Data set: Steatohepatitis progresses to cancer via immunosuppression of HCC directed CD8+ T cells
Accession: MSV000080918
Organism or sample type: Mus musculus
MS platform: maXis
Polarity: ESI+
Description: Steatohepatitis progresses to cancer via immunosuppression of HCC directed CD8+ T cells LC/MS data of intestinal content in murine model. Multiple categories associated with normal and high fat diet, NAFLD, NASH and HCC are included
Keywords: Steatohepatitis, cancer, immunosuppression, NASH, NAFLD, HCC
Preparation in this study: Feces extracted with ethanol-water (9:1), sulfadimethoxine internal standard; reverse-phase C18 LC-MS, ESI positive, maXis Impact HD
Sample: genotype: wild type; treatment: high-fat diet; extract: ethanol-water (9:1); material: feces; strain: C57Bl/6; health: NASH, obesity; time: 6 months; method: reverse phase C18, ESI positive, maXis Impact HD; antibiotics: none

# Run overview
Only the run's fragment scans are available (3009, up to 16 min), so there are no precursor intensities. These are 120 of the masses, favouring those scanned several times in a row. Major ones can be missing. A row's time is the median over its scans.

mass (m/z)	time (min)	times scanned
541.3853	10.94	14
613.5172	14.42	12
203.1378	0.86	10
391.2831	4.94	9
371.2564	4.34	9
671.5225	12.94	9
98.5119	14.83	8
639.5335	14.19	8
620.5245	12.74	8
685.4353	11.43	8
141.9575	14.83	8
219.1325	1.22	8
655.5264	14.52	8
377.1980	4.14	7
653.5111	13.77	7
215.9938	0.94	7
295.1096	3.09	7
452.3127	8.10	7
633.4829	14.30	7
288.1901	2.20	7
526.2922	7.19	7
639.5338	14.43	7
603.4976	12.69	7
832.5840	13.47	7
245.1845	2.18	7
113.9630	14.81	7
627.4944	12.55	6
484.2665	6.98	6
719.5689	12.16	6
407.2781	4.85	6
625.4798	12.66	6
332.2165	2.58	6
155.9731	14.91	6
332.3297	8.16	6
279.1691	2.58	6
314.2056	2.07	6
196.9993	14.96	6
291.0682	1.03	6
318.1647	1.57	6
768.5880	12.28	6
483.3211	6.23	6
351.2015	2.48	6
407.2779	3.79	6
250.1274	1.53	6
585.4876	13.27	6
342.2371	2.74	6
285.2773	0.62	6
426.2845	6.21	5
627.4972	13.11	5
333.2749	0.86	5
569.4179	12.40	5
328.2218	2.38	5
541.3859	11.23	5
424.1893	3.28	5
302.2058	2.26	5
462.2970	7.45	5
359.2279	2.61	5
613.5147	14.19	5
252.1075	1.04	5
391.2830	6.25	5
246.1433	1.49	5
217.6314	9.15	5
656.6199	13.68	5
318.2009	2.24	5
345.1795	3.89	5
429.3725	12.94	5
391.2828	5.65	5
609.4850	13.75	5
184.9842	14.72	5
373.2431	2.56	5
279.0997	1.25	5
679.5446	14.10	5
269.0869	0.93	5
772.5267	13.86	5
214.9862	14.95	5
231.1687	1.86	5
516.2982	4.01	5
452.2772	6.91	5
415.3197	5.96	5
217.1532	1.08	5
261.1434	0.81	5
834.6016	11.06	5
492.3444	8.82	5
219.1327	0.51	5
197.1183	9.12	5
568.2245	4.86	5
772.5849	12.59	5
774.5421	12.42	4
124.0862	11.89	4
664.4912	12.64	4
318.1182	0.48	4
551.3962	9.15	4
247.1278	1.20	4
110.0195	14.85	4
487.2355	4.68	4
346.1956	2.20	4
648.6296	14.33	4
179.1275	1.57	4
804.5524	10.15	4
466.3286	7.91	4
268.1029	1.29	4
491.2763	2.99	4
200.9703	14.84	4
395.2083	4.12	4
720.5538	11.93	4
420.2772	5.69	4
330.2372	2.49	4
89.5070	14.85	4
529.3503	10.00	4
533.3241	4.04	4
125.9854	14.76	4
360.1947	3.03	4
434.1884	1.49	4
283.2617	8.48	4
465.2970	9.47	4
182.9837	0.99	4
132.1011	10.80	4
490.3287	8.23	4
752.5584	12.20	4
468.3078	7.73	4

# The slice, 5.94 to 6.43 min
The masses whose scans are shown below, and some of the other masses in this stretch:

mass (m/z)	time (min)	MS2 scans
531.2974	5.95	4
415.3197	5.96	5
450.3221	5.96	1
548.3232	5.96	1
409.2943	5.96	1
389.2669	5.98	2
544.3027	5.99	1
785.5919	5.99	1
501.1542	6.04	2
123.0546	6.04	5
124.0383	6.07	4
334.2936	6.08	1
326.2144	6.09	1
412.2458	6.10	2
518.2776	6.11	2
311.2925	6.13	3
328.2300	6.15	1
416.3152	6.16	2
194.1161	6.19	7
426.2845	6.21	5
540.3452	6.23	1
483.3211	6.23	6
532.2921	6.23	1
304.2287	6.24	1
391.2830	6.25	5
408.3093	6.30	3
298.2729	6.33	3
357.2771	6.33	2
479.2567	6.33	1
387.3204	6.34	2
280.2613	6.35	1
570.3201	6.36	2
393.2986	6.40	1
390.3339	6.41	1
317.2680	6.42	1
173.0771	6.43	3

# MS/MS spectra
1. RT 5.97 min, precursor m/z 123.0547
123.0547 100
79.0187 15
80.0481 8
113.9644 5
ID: Tentative composition C6H7N2O+. A better scan would help confirm this.

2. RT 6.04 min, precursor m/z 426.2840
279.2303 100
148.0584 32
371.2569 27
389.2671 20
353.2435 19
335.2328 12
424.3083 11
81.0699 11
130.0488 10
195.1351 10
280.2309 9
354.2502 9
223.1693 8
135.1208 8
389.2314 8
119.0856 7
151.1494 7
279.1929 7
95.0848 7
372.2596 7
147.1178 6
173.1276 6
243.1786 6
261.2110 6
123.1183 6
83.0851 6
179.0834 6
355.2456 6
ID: Tentative composition C23H40NO6+.

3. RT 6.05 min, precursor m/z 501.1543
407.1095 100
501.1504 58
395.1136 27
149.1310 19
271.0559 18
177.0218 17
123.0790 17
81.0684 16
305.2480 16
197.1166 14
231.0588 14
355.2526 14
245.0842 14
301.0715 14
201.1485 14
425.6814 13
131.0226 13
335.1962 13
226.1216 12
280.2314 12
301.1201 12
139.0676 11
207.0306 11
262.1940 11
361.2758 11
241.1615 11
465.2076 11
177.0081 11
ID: Tentative composition C29H25O8+. A better scan would help confirm this.

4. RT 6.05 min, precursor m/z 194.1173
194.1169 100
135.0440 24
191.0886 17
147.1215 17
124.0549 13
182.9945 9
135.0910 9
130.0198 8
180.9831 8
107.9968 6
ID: Tentative composition C11H16NO2+.

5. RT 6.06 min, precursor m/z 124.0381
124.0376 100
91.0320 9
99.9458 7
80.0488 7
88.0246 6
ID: Tentative composition C6H6NO2+. A better scan would help confirm this.

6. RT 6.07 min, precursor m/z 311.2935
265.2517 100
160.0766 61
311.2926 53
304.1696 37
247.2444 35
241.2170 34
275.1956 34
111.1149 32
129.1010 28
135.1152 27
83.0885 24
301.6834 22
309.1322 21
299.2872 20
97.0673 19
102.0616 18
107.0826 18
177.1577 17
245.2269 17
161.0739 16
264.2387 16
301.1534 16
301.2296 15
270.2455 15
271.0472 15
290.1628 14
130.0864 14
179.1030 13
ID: Neutral losses: C2H6O to 265.2517. No confident formula. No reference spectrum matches.

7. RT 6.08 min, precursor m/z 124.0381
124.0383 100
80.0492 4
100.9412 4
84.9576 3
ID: Tentative composition C6H6NO2+. A better scan would help confirm this.

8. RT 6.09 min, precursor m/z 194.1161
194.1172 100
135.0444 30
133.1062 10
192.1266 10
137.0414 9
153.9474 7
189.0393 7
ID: Tentative composition C11H16NO2+.

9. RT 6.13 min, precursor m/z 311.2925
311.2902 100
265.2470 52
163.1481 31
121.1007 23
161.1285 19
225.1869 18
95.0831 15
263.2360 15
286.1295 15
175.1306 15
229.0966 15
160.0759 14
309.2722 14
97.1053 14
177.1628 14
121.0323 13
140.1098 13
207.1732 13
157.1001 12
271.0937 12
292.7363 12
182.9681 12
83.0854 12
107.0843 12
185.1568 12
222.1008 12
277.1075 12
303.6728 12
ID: Tentative composition C20H39O2+. Some main peaks are unassigned, so the spectrum may be mixed.

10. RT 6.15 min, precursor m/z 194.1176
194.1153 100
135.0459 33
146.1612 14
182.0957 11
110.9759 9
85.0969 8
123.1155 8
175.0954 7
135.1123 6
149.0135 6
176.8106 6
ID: Composition C11H16NO2+; not identified further. A better scan would help confirm this.

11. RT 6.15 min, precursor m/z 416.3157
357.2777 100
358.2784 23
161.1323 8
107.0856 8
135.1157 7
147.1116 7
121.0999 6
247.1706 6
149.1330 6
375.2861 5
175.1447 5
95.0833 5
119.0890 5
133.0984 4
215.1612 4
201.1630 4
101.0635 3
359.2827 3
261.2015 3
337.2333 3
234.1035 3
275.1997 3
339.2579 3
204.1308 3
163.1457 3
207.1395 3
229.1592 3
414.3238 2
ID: Tentative composition C26H42NO3+. A better scan would help confirm this.
Fragment ions:
375.2861 C24H39O3+ loss of C2H3N
357.2777 C24H37O2+ loss of C2H5NO
161.1323 C12H17+
135.1157 C10H15+
121.0999 C9H13+
107.0856 C8H11+

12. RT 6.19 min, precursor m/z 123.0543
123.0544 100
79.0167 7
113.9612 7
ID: Likely formula C6H6N2O ([M+H]+, ion C6H7N2O+). A better scan would help confirm this.
Candidates for C6H6N2O [M+H]+, with the chance of each:
Nicotinamide, NC(=O)c1cccnc1: 18%
Picolinamide, NC(=O)c1ccccn1: 3%
none of these: 79%
Fragment ions:
123.0544 precursor
79.0167 C5H3O+ loss of CH4N2

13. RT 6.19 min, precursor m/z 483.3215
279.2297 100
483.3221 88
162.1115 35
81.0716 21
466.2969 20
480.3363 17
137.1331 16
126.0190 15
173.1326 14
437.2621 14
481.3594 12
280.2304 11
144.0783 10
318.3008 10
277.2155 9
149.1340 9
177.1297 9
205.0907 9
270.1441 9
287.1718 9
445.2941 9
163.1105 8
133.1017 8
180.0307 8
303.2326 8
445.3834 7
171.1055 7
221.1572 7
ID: Low-mass fragments fit 173.1326 C13H17+, 126.0190 C5H4NO3+. No confident formula. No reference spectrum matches.

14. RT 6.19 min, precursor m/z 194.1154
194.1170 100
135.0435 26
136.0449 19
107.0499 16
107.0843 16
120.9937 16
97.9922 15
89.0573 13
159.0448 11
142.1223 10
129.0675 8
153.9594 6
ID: Composition C11H16NO2+; not identified further. A better scan would help confirm this.

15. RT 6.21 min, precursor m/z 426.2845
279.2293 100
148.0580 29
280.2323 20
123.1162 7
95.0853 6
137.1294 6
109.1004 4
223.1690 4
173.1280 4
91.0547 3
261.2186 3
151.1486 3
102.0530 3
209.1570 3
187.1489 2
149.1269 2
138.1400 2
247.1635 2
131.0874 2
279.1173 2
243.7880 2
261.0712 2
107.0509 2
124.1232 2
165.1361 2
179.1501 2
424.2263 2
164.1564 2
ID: Tentative composition C23H40NO6+. A better scan would help confirm this.
Fragment ions:
279.2293 C18H31O2+
123.1162 C9H15+
109.1004 C8H13+
95.0853 C7H11+

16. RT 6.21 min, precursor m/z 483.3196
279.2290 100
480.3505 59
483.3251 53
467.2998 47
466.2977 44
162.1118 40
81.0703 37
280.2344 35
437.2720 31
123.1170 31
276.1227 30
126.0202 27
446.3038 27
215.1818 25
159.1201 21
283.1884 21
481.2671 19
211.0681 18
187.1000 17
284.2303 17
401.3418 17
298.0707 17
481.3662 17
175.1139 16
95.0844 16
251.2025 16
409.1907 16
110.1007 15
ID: Low-mass fragments fit 123.1170 C9H15+, 95.0844 C7H11+, 81.0703 C6H9+. No confident formula. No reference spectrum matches.

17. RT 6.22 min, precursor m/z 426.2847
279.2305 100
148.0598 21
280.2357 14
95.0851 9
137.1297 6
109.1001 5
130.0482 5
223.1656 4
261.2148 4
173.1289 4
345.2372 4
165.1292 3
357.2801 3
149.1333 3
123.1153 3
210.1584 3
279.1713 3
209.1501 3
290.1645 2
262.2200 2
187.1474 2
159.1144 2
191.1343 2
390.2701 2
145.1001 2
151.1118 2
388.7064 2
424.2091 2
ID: Tentative composition C23H40NO6+. A better scan would help confirm this.
Fragment ions:
279.2305 C18H31O2+
148.0598 C5H10NO4+
130.0482 C5H8NO3+
109.1001 C8H13+
95.0851 C7H11+

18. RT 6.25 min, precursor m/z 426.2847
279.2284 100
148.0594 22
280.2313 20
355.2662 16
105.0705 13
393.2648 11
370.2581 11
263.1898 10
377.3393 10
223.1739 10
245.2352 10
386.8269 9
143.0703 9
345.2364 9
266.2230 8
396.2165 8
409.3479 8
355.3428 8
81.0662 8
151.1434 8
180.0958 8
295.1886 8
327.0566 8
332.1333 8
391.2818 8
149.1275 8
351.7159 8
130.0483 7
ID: Tentative composition C23H40NO6+.
Fragment ions:
370.2581 C20H36NO5+ loss of C3H4O
295.1886 C17H27O4+
279.2284 C18H31O2+
148.0594 C5H10NO4+
143.0703 C7H11O3+
130.0483 C5H8NO3+

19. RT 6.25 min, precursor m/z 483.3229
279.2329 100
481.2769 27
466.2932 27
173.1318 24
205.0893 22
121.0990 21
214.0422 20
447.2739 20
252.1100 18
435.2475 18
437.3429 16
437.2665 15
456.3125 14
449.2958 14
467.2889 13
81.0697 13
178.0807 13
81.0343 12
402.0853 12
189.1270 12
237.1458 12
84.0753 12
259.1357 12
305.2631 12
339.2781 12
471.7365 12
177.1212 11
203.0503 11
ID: Neutral losses: NH3 to 466.2932, HCN to 456.3125. Low-mass fragments fit 173.1318 C13H17+, 81.0697 C6H9+. No confident formula. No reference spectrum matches.

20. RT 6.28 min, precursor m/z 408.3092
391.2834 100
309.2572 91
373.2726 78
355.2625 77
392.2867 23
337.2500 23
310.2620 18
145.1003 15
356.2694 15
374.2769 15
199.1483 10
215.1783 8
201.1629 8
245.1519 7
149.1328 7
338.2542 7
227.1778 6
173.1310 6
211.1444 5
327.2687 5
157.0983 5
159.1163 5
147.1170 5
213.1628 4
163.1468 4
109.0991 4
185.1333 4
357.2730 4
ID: Level 3: C24H38O4 | [M+NH4]+ | 12-Ketolithocholic acid or isomer | CC(CCC(=O)O)C1CCC2C3CCC4CC(O)CCC4(C)C3CC(=O)C12C. Class: Steroids and steroid derivatives.
Fragment ions:
391.2834 C24H39O4+ loss of NH3
373.2726 C24H37O3+ loss of H2O + NH3
355.2625 C24H35O2+ loss of 2 H2O + NH3
337.2500 C24H33O+
309.2572 C23H33+

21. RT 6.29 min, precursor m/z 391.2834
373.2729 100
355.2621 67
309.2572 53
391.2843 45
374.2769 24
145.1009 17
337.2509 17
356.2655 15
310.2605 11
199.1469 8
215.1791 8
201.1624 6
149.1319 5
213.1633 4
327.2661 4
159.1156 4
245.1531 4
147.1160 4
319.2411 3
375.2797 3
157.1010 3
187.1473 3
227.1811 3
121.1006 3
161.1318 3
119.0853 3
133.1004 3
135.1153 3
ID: Comes out with scan 20, and together they fit one molecule, C24H38O4, as [M+NH4]+ there and [M+H]+ here. Putatively 12-Ketolithocholic acid (C24H38O4, [M+H]+): CC(CCC(=O)O)C1CCC2C3CCC4CC(O)CCC4(C)C3CC(=O)C12C.
Fragment ions:
391.2843 precursor
373.2729 C24H37O3+ loss of H2O
355.2621 C24H35O2+ loss of 2 H2O
337.2509 C24H33O+ loss of 3 H2O
327.2661 C23H35O+ loss of CH2O2 + H2O
319.2411 C24H31+
309.2572 C23H33+
245.1531 C16H21O2+
215.1791 C16H23+
213.1633 C16H21+
201.1624 C15H21+
199.1469 C15H19+
161.1318 C12H17+
149.1319 C11H17+
145.1009 C11H13+

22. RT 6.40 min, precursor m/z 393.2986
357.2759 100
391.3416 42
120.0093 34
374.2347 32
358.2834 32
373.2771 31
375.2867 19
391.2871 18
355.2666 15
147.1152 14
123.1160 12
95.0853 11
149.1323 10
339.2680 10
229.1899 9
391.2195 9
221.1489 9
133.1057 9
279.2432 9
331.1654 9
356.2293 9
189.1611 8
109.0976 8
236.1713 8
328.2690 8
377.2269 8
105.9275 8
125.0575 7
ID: Composition C24H41O4+; not identified further.
Fragment ions:
375.2867 C24H39O3+ loss of H2O
358.2834 C24H38O2+•
357.2759 C24H37O2+ loss of 2 H2O
339.2680 C24H35O+ loss of 3 H2O
149.1323 C11H17+
147.1152 C11H15+
123.1160 C9H15+
95.0853 C7H11+

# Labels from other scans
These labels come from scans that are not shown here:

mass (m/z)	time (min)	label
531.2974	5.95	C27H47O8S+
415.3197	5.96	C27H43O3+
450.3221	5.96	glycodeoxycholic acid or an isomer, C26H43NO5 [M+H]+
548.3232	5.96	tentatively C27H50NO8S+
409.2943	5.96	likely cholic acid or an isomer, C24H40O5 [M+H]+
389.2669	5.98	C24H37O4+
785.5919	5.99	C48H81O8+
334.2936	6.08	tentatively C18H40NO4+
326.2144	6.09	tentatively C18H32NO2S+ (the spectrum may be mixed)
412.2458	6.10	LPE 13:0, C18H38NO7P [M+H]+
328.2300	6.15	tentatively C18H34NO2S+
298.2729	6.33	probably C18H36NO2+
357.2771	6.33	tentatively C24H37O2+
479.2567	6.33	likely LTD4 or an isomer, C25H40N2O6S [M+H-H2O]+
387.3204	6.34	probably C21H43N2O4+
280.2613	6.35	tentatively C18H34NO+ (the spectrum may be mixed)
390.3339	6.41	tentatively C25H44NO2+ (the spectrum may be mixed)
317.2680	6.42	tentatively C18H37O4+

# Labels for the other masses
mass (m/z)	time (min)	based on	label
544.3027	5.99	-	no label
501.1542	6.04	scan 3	tentatively C29H25O8+
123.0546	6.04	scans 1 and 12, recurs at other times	probably C6H6N2O [M+H]+ (perhaps background, or a peak's tail)
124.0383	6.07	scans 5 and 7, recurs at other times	tentatively C6H6NO2+ (perhaps background, or a peak's tail)
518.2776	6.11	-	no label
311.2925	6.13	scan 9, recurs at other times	tentatively C20H39O2+ (the spectrum may be mixed) (perhaps background, or a peak's tail)
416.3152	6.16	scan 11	tentatively C26H42NO3+
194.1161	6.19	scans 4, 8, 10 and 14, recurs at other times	tentatively C11H16NO2+ (perhaps background, or a peak's tail)
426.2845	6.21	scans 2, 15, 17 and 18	tentatively C23H40NO6+
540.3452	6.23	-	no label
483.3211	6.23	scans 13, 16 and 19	no label
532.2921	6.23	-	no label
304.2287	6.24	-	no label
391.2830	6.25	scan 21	putatively 12-Ketolithocholic acid, C24H38O4 [M+H]+
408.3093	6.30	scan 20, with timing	probably [M+NH4]+ of the molecule that gives 391.2830 (putatively 12-Ketolithocholic acid)
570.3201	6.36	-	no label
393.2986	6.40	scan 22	C24H41O4+
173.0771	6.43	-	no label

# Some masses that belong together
- At 6.25 min, 2 masses probably come from one molecule, putatively 12-Ketolithocholic acid (C24H38O4): 391.2830 [M+H]+ and 408.3093 [M+NH4]+.